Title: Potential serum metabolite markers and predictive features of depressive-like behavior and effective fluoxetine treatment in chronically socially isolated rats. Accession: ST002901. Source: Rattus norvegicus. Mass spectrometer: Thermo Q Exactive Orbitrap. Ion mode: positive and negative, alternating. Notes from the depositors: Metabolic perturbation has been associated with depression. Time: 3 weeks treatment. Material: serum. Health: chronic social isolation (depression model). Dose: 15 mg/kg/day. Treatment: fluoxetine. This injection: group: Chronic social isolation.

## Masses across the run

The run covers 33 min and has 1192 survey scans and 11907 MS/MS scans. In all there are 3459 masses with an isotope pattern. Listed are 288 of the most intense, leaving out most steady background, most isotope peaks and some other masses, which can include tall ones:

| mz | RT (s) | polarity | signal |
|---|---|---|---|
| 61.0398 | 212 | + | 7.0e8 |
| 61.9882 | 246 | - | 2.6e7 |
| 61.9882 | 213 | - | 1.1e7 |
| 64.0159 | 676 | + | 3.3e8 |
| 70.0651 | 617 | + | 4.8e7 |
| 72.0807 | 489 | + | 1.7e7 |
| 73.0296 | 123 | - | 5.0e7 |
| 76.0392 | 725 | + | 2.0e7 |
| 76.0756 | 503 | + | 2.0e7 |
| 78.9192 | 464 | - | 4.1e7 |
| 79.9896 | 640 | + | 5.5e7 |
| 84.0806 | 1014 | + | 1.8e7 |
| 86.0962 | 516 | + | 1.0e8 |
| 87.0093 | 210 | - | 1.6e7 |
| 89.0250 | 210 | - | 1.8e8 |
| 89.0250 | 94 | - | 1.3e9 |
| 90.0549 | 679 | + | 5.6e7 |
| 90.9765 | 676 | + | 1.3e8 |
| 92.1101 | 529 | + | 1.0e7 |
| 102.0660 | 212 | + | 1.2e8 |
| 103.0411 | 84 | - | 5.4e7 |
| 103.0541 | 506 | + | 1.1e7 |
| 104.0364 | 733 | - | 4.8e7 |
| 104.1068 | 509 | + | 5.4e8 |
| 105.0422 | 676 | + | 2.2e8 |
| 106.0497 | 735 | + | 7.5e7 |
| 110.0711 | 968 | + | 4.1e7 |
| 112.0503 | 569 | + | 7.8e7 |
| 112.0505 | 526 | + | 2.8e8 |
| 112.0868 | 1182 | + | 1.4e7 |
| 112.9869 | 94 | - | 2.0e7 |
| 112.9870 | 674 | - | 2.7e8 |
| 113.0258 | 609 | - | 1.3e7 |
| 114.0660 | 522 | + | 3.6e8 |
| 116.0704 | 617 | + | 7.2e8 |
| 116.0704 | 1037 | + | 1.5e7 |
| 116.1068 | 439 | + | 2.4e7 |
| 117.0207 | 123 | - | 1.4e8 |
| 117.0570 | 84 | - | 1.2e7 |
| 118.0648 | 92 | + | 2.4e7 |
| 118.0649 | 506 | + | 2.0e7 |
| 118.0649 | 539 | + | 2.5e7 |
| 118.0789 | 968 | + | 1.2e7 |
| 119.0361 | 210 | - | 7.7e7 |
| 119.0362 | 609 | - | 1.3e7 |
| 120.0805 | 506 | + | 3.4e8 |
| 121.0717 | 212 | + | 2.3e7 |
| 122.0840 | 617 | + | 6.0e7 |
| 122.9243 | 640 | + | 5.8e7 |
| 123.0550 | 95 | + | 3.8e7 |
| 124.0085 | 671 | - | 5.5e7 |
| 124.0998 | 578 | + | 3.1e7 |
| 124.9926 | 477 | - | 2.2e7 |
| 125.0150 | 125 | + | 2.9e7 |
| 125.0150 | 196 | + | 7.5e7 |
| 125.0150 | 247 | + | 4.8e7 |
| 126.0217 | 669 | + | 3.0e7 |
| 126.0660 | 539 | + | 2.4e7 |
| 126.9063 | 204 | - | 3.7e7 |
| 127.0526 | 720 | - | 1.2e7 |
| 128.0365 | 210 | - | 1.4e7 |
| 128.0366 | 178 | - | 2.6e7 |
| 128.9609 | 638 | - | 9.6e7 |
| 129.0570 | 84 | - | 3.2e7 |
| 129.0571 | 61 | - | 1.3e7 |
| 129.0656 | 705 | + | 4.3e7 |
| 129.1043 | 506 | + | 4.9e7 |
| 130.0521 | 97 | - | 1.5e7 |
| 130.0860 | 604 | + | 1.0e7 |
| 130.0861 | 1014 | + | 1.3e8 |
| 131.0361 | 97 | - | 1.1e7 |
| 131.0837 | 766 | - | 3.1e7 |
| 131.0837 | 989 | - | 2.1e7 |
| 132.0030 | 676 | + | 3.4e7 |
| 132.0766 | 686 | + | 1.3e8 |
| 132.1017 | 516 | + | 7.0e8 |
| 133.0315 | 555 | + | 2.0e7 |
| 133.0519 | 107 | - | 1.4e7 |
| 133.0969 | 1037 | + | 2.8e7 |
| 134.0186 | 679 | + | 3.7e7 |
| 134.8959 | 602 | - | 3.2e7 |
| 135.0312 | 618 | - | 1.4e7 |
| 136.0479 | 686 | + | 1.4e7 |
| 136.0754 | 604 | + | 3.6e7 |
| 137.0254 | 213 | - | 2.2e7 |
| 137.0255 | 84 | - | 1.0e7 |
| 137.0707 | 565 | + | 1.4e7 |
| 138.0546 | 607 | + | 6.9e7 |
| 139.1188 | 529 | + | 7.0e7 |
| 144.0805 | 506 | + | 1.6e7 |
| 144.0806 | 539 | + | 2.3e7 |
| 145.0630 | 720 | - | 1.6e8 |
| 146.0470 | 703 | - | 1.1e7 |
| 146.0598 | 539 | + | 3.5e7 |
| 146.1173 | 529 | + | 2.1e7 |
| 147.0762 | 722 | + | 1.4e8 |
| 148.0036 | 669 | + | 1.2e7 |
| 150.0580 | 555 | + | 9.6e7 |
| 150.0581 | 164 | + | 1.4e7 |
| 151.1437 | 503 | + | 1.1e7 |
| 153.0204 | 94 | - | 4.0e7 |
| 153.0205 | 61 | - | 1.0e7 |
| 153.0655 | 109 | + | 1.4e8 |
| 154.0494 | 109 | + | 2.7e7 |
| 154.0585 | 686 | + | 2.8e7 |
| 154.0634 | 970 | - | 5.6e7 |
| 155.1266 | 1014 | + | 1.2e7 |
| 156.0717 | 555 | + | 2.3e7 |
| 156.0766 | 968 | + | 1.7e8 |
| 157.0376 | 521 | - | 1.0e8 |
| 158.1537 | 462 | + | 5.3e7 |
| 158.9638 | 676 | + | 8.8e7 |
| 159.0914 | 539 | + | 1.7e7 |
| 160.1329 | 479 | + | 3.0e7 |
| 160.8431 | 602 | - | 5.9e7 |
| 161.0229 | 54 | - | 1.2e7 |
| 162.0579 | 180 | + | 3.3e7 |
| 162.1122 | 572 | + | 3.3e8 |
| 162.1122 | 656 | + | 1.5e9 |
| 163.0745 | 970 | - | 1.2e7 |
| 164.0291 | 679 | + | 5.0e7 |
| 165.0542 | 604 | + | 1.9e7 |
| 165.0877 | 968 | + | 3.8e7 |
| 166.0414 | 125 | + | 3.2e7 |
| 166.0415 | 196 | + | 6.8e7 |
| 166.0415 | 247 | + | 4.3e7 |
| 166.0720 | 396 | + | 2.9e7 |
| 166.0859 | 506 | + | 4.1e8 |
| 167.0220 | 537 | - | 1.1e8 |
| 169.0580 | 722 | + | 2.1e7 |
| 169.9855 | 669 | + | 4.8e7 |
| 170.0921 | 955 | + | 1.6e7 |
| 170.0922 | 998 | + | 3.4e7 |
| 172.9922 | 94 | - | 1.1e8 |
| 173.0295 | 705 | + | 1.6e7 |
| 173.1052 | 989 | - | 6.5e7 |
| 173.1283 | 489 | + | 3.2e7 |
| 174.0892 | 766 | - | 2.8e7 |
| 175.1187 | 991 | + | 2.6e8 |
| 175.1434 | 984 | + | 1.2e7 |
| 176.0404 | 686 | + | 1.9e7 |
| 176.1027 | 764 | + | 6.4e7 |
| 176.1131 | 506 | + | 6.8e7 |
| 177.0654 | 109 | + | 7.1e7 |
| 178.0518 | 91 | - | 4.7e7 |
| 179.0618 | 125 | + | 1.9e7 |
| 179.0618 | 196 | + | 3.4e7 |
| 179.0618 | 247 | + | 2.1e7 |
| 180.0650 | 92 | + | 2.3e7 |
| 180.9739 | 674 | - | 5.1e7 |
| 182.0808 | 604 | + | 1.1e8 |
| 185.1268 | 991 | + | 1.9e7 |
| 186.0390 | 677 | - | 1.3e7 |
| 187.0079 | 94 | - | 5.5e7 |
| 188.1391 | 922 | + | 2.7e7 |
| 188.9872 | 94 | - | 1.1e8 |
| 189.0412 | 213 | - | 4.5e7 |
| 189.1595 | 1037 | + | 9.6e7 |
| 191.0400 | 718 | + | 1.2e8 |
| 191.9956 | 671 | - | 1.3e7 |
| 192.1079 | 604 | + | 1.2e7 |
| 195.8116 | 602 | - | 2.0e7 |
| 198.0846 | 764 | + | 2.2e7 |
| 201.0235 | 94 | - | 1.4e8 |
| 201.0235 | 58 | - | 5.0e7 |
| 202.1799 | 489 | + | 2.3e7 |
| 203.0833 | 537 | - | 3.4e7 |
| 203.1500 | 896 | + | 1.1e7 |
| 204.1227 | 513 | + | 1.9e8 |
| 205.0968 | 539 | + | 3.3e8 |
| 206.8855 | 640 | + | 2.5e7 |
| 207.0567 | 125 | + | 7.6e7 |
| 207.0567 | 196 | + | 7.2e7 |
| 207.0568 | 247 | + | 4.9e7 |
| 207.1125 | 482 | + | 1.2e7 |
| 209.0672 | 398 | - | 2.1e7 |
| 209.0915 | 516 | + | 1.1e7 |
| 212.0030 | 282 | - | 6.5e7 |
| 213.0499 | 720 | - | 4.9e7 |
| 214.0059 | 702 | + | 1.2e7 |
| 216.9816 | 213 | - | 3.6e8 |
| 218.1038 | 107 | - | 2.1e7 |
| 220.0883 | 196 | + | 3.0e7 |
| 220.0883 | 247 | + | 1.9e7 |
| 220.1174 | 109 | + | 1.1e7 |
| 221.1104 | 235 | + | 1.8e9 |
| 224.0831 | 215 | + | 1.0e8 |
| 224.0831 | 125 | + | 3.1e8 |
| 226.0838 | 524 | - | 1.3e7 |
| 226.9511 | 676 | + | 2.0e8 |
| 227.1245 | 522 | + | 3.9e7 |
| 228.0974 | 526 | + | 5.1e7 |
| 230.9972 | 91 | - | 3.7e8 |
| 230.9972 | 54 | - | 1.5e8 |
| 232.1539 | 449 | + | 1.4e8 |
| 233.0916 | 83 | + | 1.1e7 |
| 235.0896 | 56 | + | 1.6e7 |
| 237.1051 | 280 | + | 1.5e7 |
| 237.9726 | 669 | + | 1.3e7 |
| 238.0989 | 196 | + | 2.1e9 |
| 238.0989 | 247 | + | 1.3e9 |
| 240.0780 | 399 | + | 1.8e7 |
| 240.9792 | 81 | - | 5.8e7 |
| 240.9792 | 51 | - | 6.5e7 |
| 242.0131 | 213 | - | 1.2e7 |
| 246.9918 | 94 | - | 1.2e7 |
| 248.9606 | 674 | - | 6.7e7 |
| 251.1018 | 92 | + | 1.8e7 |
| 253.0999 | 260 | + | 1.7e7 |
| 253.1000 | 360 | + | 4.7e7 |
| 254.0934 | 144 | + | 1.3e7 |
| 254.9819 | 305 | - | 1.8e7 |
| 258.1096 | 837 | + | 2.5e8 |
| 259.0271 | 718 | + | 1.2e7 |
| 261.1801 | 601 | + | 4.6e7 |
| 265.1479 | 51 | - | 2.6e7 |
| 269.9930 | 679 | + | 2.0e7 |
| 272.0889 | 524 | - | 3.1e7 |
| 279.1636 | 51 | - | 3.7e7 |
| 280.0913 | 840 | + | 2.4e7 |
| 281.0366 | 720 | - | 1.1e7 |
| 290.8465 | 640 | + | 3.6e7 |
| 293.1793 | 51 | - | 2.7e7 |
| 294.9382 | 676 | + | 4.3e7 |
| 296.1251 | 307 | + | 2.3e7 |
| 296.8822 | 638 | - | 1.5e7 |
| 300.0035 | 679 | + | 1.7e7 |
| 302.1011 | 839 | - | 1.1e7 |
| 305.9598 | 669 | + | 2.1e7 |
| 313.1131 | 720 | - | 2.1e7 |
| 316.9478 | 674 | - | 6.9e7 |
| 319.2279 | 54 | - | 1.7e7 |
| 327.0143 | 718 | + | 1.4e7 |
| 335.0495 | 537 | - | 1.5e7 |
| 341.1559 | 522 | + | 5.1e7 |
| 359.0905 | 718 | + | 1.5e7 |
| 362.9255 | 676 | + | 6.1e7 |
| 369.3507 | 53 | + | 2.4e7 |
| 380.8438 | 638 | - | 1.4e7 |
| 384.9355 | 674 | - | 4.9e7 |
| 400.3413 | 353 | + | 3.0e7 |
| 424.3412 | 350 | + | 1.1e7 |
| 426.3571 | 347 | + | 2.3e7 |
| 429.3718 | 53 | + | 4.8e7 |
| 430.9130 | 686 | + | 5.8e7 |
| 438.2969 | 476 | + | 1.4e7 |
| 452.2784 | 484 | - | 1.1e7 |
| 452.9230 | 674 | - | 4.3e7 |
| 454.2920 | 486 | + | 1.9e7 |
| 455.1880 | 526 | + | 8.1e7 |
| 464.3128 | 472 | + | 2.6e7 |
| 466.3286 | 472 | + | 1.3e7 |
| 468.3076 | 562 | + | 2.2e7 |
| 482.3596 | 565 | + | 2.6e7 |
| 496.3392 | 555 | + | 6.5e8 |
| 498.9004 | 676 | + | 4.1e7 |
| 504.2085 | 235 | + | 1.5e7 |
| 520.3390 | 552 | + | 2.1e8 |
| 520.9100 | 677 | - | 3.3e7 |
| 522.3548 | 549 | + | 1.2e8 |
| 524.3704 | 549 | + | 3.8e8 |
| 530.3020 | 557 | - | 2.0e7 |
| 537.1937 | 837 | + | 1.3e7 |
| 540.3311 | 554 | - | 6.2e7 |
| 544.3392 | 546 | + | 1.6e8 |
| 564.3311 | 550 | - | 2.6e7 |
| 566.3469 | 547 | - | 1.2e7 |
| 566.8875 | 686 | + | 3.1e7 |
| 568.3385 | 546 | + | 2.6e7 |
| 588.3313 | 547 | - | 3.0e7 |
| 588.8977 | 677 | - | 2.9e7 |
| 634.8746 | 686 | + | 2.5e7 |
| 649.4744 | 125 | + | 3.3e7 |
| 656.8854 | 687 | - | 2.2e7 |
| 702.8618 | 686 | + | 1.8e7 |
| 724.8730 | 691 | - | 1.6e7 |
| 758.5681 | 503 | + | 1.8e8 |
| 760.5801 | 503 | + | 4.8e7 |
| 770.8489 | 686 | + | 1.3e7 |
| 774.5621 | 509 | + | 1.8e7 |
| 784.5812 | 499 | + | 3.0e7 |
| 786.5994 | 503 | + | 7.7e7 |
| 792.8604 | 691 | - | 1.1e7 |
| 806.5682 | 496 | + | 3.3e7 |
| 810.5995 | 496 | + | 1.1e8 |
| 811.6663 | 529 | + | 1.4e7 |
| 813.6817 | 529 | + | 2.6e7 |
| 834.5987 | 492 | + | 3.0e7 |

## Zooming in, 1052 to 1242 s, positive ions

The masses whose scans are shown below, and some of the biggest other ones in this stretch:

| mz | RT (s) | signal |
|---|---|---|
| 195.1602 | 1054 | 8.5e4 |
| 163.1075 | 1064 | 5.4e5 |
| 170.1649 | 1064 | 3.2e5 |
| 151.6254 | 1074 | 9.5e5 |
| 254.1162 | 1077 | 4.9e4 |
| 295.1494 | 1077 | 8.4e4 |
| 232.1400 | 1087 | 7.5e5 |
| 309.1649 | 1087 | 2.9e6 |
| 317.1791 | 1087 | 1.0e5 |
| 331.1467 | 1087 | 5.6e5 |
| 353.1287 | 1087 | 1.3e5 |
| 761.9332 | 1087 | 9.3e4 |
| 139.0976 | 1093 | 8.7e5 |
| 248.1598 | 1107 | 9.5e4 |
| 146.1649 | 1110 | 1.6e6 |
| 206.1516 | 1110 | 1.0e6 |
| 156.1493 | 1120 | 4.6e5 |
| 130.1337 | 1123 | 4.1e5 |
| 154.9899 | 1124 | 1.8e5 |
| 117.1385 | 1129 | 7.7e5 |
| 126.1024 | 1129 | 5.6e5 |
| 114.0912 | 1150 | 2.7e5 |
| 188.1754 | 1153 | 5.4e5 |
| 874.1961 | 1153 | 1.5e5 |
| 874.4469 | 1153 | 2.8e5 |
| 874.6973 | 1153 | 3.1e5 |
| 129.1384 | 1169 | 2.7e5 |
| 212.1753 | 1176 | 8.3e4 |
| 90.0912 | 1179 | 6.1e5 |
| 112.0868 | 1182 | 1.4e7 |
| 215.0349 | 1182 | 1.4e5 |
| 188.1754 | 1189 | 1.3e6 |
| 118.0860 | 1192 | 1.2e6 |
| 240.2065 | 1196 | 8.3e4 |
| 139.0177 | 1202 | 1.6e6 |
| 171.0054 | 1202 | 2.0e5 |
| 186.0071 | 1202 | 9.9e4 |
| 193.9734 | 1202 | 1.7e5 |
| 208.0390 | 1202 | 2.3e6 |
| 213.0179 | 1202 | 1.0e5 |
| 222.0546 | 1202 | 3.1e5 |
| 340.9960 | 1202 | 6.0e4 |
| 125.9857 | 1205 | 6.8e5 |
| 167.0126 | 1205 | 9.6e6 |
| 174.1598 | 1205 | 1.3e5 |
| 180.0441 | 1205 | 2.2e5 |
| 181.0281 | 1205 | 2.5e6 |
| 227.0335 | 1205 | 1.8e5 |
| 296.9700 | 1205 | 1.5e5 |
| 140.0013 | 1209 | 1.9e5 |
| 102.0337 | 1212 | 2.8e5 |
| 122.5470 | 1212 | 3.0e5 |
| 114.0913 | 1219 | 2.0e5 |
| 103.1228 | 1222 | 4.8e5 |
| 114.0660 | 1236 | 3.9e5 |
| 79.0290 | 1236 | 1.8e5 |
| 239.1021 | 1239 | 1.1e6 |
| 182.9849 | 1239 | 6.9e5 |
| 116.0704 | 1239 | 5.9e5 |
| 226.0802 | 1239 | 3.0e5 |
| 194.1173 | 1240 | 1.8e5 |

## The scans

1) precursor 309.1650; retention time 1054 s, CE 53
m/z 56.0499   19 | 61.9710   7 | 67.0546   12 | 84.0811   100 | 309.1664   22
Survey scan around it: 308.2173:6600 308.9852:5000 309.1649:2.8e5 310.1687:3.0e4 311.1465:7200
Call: Ion formula C12H25N2O7+; adduct and structure open. Class: Carboxylic acids and derivatives.
Peak formulas, by exact mass: m/z 56.0499 C3H6N+; m/z 67.0546 C5H7+; m/z 84.0811 C5H10N+; m/z 309.1664 C12H25N2O7+ precursor

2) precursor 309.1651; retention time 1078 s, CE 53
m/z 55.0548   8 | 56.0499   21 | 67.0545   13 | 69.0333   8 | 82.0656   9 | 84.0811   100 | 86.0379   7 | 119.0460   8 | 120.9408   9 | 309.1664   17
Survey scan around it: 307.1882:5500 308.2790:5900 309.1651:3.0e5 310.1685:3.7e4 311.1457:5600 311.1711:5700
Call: Ion formula C12H25N2O7+; adduct and structure open.
Peak formulas, by exact mass: m/z 55.0548 C4H7+; m/z 56.0499 C3H6N+; m/z 67.0545 C5H7+; m/z 69.0333 C4H5O+; m/z 82.0656 C5H8N+; m/z 84.0811 C5H10N+; m/z 119.0460 C3H7N2O3+; m/z 309.1664 C12H25N2O7+ precursor

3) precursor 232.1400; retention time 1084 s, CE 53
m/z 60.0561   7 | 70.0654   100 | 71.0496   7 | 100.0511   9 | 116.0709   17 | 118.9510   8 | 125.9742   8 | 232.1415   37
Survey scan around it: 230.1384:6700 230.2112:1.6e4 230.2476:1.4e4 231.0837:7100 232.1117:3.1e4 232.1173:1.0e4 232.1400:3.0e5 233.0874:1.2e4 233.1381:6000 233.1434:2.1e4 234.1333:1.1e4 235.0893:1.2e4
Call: Ion C8H18N5O3+, likely [M+H]+ of C8H17N5O3; structure open. Class: Carboxylic acids and derivatives.
Peak formulas, by exact mass: m/z 70.0654 C4H8N+; m/z 71.0496 C4H7O+; m/z 100.0511 C3H6N3O+; m/z 116.0709 C5H10NO2+; m/z 232.1415 C8H18N5O3+ precursor

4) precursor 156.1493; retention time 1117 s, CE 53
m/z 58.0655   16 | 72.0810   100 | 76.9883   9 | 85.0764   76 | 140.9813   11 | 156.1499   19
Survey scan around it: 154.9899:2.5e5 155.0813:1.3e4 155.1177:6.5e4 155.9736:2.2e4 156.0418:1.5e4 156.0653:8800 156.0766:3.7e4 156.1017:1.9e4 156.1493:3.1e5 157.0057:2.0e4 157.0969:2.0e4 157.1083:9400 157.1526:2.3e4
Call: Ion C8H18N3+, likely [M+H]+ of C8H17N3; structure open.
Peak formulas, by exact mass: m/z 58.0655 C3H8N+ (loss of C5H10N2); m/z 72.0810 C4H10N+ (loss of C4H8N2); m/z 85.0764 C4H9N2+ (loss of C4H9N); m/z 156.1499 C8H18N3+ precursor

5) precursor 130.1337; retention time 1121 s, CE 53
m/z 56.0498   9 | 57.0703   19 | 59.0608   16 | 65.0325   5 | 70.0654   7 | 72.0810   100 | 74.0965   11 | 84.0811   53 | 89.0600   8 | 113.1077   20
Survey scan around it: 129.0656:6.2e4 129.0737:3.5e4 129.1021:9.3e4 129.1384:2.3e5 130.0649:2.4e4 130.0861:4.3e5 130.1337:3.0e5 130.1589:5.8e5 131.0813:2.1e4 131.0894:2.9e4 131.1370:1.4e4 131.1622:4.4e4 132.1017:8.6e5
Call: Ion C6H16N3+, likely [M+H]+ of C6H15N3; structure open. Class: Organonitrogen compounds.
Candidates for C6H15N3 [M+H]+, with the chance of each: 20% N=CCNCCCCN (in silico); 80% not listed
Peak formulas, by exact mass: m/z 56.0498 C3H6N+ (loss of C3H10N2); m/z 57.0703 C4H9+ (loss of C2H7N3); m/z 59.0608 C2H7N2+ (loss of C4H9N); m/z 70.0654 C4H8N+ (loss of C2H8N2); m/z 72.0810 C4H10N+ (loss of C2H6N2); m/z 74.0965 C4H12N+ (loss of C2H4N2); m/z 84.0811 C5H10N+ (loss of CH6N2); m/z 113.1077 C6H13N2+ (loss of NH3)

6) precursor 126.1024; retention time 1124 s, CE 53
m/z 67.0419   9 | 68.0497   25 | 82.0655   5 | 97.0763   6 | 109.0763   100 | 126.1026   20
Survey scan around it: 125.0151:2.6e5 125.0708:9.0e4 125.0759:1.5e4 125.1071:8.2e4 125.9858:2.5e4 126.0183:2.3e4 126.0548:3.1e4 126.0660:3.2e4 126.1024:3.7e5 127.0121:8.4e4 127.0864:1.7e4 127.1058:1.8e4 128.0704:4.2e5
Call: Ion C6H12N3+, likely [M+H]+ of C6H11N3; structure open.
Peak formulas, by exact mass: m/z 68.0497 C4H6N+ (loss of C2H6N2); m/z 82.0655 C5H8N+ (loss of CH4N2); m/z 97.0763 C5H9N2+ (loss of CH3N); m/z 109.0763 C6H9N2+ (loss of NH3); m/z 126.1026 C6H12N3+ precursor

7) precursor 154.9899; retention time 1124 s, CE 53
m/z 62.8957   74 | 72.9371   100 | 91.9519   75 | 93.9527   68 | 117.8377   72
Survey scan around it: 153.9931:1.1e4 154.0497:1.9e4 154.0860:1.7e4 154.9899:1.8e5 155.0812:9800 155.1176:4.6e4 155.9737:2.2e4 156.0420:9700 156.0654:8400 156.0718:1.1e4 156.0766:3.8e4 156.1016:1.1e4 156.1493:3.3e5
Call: Likely inorganic or metal-containing ion.

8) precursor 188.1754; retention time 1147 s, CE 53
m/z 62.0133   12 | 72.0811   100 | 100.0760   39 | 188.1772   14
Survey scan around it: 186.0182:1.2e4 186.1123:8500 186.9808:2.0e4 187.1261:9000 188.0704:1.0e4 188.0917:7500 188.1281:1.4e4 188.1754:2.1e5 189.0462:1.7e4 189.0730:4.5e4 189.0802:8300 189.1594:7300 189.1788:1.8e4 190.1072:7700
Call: Ion C9H22N3O+, likely [M+H]+ of C9H21N3O; structure open.
Candidates for C9H21N3O [M+H]+, with the chance of each: 16% N1-Acetylspermidine, CC(=O)NCCCNCCCCN; 84% not listed
Peak formulas, by exact mass: m/z 72.0811 C4H10N+; m/z 100.0760 C5H10NO+ (loss of C4H12N2); m/z 188.1772 C9H22N3O+ precursor

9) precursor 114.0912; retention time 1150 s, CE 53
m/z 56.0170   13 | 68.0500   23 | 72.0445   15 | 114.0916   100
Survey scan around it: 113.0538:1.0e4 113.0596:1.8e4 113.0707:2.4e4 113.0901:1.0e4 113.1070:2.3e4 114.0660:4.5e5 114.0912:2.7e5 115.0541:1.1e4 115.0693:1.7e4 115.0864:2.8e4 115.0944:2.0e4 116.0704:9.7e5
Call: Ion formula C6H12NO+; adduct and structure open.
Peak formulas, by exact mass: m/z 68.0500 C4H6N+ (loss of C2H6O); m/z 72.0445 C3H6NO+ (loss of C3H6); m/z 114.0916 C6H12NO+ precursor

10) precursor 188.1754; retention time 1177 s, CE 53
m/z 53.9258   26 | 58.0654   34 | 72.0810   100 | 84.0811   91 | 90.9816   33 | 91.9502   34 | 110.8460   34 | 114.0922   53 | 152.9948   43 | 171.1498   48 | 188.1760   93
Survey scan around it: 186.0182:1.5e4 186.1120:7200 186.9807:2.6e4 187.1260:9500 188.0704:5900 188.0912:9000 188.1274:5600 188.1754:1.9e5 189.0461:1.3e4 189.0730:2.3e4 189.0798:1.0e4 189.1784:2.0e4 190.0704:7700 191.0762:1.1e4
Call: Ion C9H22N3O+, likely [M+H]+ of C9H21N3O; structure open. Class: Carboximidic acids and derivatives.
Peak formulas, by exact mass: m/z 58.0654 C3H8N+; m/z 72.0810 C4H10N+; m/z 84.0811 C5H10N+; m/z 114.0922 C6H12NO+ (loss of C3H10N2); m/z 171.1498 C9H19N2O+ (loss of NH3); m/z 188.1760 C9H22N3O+ precursor

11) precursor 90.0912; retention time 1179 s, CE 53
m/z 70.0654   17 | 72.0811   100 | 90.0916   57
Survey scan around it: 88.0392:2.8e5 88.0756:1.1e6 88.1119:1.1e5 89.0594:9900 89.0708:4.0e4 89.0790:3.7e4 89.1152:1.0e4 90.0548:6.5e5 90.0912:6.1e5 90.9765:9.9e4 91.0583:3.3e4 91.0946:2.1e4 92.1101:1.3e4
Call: Tentatively Dimethylethanolamine, CN(C)CCO (C4H11NO, [M+H]+). Class: Organonitrogen compounds. The spectrum may be mixed.
Candidates for C4H11NO [M+H]+, with the chance of each: 58% Dimethylethanolamine, CN(C)CCO; 42% not listed
Peak formulas, by exact mass: m/z 72.0811 C4H10N+ (loss of H2O); m/z 90.0916 C4H12NO+ precursor

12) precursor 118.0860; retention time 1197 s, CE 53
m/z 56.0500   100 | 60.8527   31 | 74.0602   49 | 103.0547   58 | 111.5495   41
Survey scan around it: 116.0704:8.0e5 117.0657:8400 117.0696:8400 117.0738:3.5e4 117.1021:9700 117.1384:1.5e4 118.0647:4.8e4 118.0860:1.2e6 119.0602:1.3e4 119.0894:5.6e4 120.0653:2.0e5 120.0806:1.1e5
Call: Ion formula C5H12NO2+; adduct and structure open.
Peak formulas, by exact mass: m/z 56.0500 C3H6N+ (loss of C2H6O2); m/z 74.0602 C3H8NO+ (loss of C2H4O)

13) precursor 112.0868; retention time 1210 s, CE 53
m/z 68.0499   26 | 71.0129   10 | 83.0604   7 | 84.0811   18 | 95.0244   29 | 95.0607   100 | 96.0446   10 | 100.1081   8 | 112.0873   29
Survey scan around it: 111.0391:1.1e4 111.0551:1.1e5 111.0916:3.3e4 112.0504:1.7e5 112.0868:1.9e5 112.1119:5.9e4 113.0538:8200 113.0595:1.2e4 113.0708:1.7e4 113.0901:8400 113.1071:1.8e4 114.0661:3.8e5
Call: Ion C5H10N3+, likely [M+H]+ of C5H9N3; structure open.
Candidates for C5H9N3 [M+H]+, with the chance of each: 38% Histamine, NCCc1c[nH]cn1; 62% not listed
Peak formulas, by exact mass: m/z 68.0499 C4H6N+ (loss of CH4N2); m/z 83.0604 C4H7N2+ (loss of CH3N); m/z 95.0607 C5H7N2+ (loss of NH3); m/z 112.0873 C5H10N3+ precursor

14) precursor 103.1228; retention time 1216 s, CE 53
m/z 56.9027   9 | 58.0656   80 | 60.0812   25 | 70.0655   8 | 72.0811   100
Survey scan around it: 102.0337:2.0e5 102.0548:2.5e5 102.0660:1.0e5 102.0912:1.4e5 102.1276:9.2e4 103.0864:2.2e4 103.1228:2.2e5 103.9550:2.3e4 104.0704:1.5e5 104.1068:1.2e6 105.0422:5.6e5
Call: Ion C5H15N2+, likely [M+H]+ of C5H14N2; structure open. Class: Organonitrogen compounds.
Peak formulas, by exact mass: m/z 58.0656 C3H8N+ (loss of C2H7N); m/z 60.0812 C3H10N+ (loss of C2H5N); m/z 72.0811 C4H10N+ (loss of CH5N)

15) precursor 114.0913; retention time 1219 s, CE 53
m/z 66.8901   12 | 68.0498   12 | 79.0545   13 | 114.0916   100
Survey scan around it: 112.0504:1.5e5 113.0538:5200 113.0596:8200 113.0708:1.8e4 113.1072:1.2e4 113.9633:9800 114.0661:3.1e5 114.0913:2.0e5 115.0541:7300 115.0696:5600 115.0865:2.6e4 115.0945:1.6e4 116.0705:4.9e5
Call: Ion formula C6H12NO+; adduct and structure open.
Candidates for C6H11NO [M+H]+, with the chance of each: 12% 8-oxa-3-azabicyclo[3.2.1]octane, C1CC2CNCC1O2; 8% 7-oxabicyclo[2.2.1]heptan-2-amine, NC1CC2CCC1O2; 7% 3-oxa-8-azabicyclo[3.2.1]octane, C1CC2COCC1N2; 73% not listed
Peak formulas, by exact mass: m/z 68.0498 C4H6N+ (loss of C2H6O); m/z 79.0545 C6H7+ (loss of H2O + NH3); m/z 114.0916 C6H12NO+ precursor

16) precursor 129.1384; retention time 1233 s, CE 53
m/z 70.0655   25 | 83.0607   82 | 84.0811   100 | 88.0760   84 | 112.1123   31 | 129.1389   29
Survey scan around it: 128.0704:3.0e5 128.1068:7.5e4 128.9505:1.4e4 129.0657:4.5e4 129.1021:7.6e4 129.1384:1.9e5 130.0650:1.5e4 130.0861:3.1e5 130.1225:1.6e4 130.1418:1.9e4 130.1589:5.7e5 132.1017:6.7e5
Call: Ion C7H17N2+, likely [M+H]+ of C7H16N2; structure open.

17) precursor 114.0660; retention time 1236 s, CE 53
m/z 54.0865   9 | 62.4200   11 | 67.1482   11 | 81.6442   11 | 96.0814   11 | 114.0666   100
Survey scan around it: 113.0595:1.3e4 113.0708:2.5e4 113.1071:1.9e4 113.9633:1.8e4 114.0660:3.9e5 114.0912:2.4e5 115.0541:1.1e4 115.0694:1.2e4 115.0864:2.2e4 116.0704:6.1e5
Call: Ion formula probably C4H8N3O+. A better scan would help confirm this.

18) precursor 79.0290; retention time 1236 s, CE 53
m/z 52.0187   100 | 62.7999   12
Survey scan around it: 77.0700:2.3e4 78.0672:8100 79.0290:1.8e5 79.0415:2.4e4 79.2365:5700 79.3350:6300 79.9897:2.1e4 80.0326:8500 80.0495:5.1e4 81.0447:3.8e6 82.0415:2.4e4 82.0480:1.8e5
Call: Ion formula probably C4H3N2+. A better scan would help confirm this.
Candidates for C4H2N2 [M+H]+, with the chance of each: 10% fumaronitrile, N#CC=CC#N; 90% not listed
Peak formulas, by exact mass: m/z 52.0187 C3H2N+ (loss of HCN)

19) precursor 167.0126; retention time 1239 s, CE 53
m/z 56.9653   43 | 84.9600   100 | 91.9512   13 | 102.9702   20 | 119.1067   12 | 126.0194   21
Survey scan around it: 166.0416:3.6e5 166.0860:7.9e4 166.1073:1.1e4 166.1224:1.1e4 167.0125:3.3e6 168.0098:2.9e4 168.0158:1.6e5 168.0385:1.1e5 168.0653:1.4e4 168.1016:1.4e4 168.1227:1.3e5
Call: Likely inorganic or metal-containing ion.

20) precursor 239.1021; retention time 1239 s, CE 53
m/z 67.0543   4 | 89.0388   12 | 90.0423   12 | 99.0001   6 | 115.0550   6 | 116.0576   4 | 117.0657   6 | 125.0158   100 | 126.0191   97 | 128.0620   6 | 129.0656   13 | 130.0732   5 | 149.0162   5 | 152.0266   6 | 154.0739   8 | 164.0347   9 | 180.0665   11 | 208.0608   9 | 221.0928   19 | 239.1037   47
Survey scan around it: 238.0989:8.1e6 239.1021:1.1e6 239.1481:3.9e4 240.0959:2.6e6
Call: Ion formula C13H17ClNO+; adduct and structure open. The selected precursor is its M+1 isotope peak.

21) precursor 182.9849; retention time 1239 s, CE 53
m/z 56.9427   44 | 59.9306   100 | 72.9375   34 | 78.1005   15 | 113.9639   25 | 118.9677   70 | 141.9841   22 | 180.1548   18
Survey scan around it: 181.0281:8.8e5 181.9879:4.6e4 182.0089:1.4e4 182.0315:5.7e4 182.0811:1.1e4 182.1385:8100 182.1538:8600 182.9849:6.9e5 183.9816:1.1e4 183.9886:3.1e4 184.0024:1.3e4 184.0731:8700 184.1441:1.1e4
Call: Likely inorganic or metal-containing ion.

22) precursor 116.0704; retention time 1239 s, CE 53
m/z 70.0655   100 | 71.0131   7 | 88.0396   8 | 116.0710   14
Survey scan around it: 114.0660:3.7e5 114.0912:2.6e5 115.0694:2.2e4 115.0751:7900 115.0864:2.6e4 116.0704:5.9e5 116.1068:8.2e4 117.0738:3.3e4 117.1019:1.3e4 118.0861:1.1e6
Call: Tentatively Proline, O=C(O)C1CCCN1 (C5H9NO2, [M+H]+). Class: Carboxylic acids and derivatives.
Candidates for C5H9NO2 [M+H]+, with the chance of each: 59% Proline, O=C(O)C1CCCN1; 41% not listed
Peak formulas, by exact mass: m/z 70.0655 C4H8N+ (loss of CH2O2); m/z 71.0131 C3H3O2+ (loss of C2H7N); m/z 88.0396 C3H6NO2+ (loss of C2H4); m/z 116.0710 C5H10NO2+ precursor

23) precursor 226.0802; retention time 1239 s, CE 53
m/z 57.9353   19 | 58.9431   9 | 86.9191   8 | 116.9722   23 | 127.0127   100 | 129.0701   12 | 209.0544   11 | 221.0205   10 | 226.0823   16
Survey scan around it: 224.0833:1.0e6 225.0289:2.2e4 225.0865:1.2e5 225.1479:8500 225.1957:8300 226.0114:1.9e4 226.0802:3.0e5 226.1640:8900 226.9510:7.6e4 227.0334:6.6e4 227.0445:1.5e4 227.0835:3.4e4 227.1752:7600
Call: Ion formula C12H15ClNO+; adduct and structure open. The selected precursor is its M+2 isotope peak.

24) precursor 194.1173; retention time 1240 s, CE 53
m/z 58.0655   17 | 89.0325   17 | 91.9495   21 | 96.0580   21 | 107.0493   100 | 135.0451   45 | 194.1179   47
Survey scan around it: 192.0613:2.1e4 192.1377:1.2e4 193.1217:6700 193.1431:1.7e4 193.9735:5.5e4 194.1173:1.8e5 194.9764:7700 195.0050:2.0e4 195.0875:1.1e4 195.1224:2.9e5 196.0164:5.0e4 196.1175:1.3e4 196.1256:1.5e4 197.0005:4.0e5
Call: Precursor loses C3H9N to 135.0451. No confident formula. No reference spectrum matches.

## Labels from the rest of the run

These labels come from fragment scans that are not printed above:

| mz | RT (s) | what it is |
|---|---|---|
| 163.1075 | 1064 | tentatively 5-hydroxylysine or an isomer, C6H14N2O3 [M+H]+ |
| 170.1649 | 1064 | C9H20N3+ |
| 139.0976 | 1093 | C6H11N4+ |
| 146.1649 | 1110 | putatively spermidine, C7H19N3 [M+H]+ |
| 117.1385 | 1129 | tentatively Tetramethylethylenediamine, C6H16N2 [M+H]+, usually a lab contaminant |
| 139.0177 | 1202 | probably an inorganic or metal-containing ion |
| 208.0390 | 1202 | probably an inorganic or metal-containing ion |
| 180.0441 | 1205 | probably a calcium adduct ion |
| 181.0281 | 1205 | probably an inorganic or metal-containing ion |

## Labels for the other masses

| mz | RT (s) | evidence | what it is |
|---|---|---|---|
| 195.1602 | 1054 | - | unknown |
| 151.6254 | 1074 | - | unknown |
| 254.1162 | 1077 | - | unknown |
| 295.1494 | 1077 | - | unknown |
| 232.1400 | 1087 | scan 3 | probably C8H17N5O3 [M+H]+ |
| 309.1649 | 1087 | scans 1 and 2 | C12H25N2O7+, which with 331.1467 and 353.1287 fits [M+H]+ of C12H24N2O7 |
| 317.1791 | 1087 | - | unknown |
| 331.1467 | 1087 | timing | probably [M+Na]+ of the molecule that gives 309.1649 (C12H24N2O7) |
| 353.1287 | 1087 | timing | probably [M+2Na-H]+ of the molecule that gives 309.1649 (C12H24N2O7) |
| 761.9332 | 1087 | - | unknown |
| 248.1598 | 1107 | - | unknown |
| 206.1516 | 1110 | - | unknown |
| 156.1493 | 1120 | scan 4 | probably C8H17N3 [M+H]+ |
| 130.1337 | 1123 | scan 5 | probably C6H15N3 [M+H]+ |
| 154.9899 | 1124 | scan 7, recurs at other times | probably an inorganic or metal-containing ion (perhaps background, or a peak's tail) |
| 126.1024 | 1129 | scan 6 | probably C6H11N3 [M+H]+ |
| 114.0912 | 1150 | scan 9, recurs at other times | C6H12NO+ (perhaps background, or a peak's tail) |
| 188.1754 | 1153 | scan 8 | probably C9H21N3O [M+H]+ |
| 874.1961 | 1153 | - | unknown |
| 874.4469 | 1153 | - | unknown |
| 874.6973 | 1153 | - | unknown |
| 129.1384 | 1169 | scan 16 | probably C7H16N2 [M+H]+ |
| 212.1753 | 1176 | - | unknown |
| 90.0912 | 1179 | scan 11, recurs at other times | tentatively Dimethylethanolamine, C4H11NO [M+H]+ (the spectrum may be mixed) (perhaps background, or a peak's tail) |
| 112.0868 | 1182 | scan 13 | probably C5H9N3 [M+H]+ |
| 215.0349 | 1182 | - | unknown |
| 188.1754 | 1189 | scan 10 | probably C9H21N3O [M+H]+ |
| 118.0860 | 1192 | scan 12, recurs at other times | C5H12NO2+ (perhaps background, or a peak's tail) |
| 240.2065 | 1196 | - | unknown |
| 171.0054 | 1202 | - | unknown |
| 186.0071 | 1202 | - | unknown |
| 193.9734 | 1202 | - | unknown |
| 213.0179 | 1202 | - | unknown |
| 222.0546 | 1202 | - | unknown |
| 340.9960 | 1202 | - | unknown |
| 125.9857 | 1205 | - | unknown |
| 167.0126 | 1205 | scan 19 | probably an inorganic or metal-containing ion |
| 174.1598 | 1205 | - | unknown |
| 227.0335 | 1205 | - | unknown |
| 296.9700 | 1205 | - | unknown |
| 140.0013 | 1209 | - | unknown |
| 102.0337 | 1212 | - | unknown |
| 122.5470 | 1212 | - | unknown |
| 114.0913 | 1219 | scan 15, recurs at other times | C6H12NO+ (perhaps background, or a peak's tail) |
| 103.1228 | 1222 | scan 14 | probably C5H14N2 [M+H]+ |
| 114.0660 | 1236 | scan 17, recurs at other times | tentatively C4H8N3O+ (perhaps background, or a peak's tail) |
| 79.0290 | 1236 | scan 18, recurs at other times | tentatively C4H3N2+ (perhaps background, or a peak's tail) |
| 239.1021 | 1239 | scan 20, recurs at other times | perhaps an isotope peak of C13H17ClNO+ (perhaps background, or a peak's tail) |
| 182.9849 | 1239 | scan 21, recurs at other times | probably an inorganic or metal-containing ion (perhaps background, or a peak's tail) |
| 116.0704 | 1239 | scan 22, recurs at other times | tentatively Proline, C5H9NO2 [M+H]+ (perhaps background, or a peak's tail) |
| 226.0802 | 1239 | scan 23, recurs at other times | perhaps an isotope peak of C12H15ClNO+ (perhaps background, or a peak's tail) |
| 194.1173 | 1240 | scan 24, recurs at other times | unknown (perhaps background, or a peak's tail) |

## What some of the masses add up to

- At 1087 s, 3 masses probably come from one molecule, C12H24N2O7: 309.1649 [M+H]+, 331.1467 [M+Na]+ and 353.1287 [M+2Na-H]+.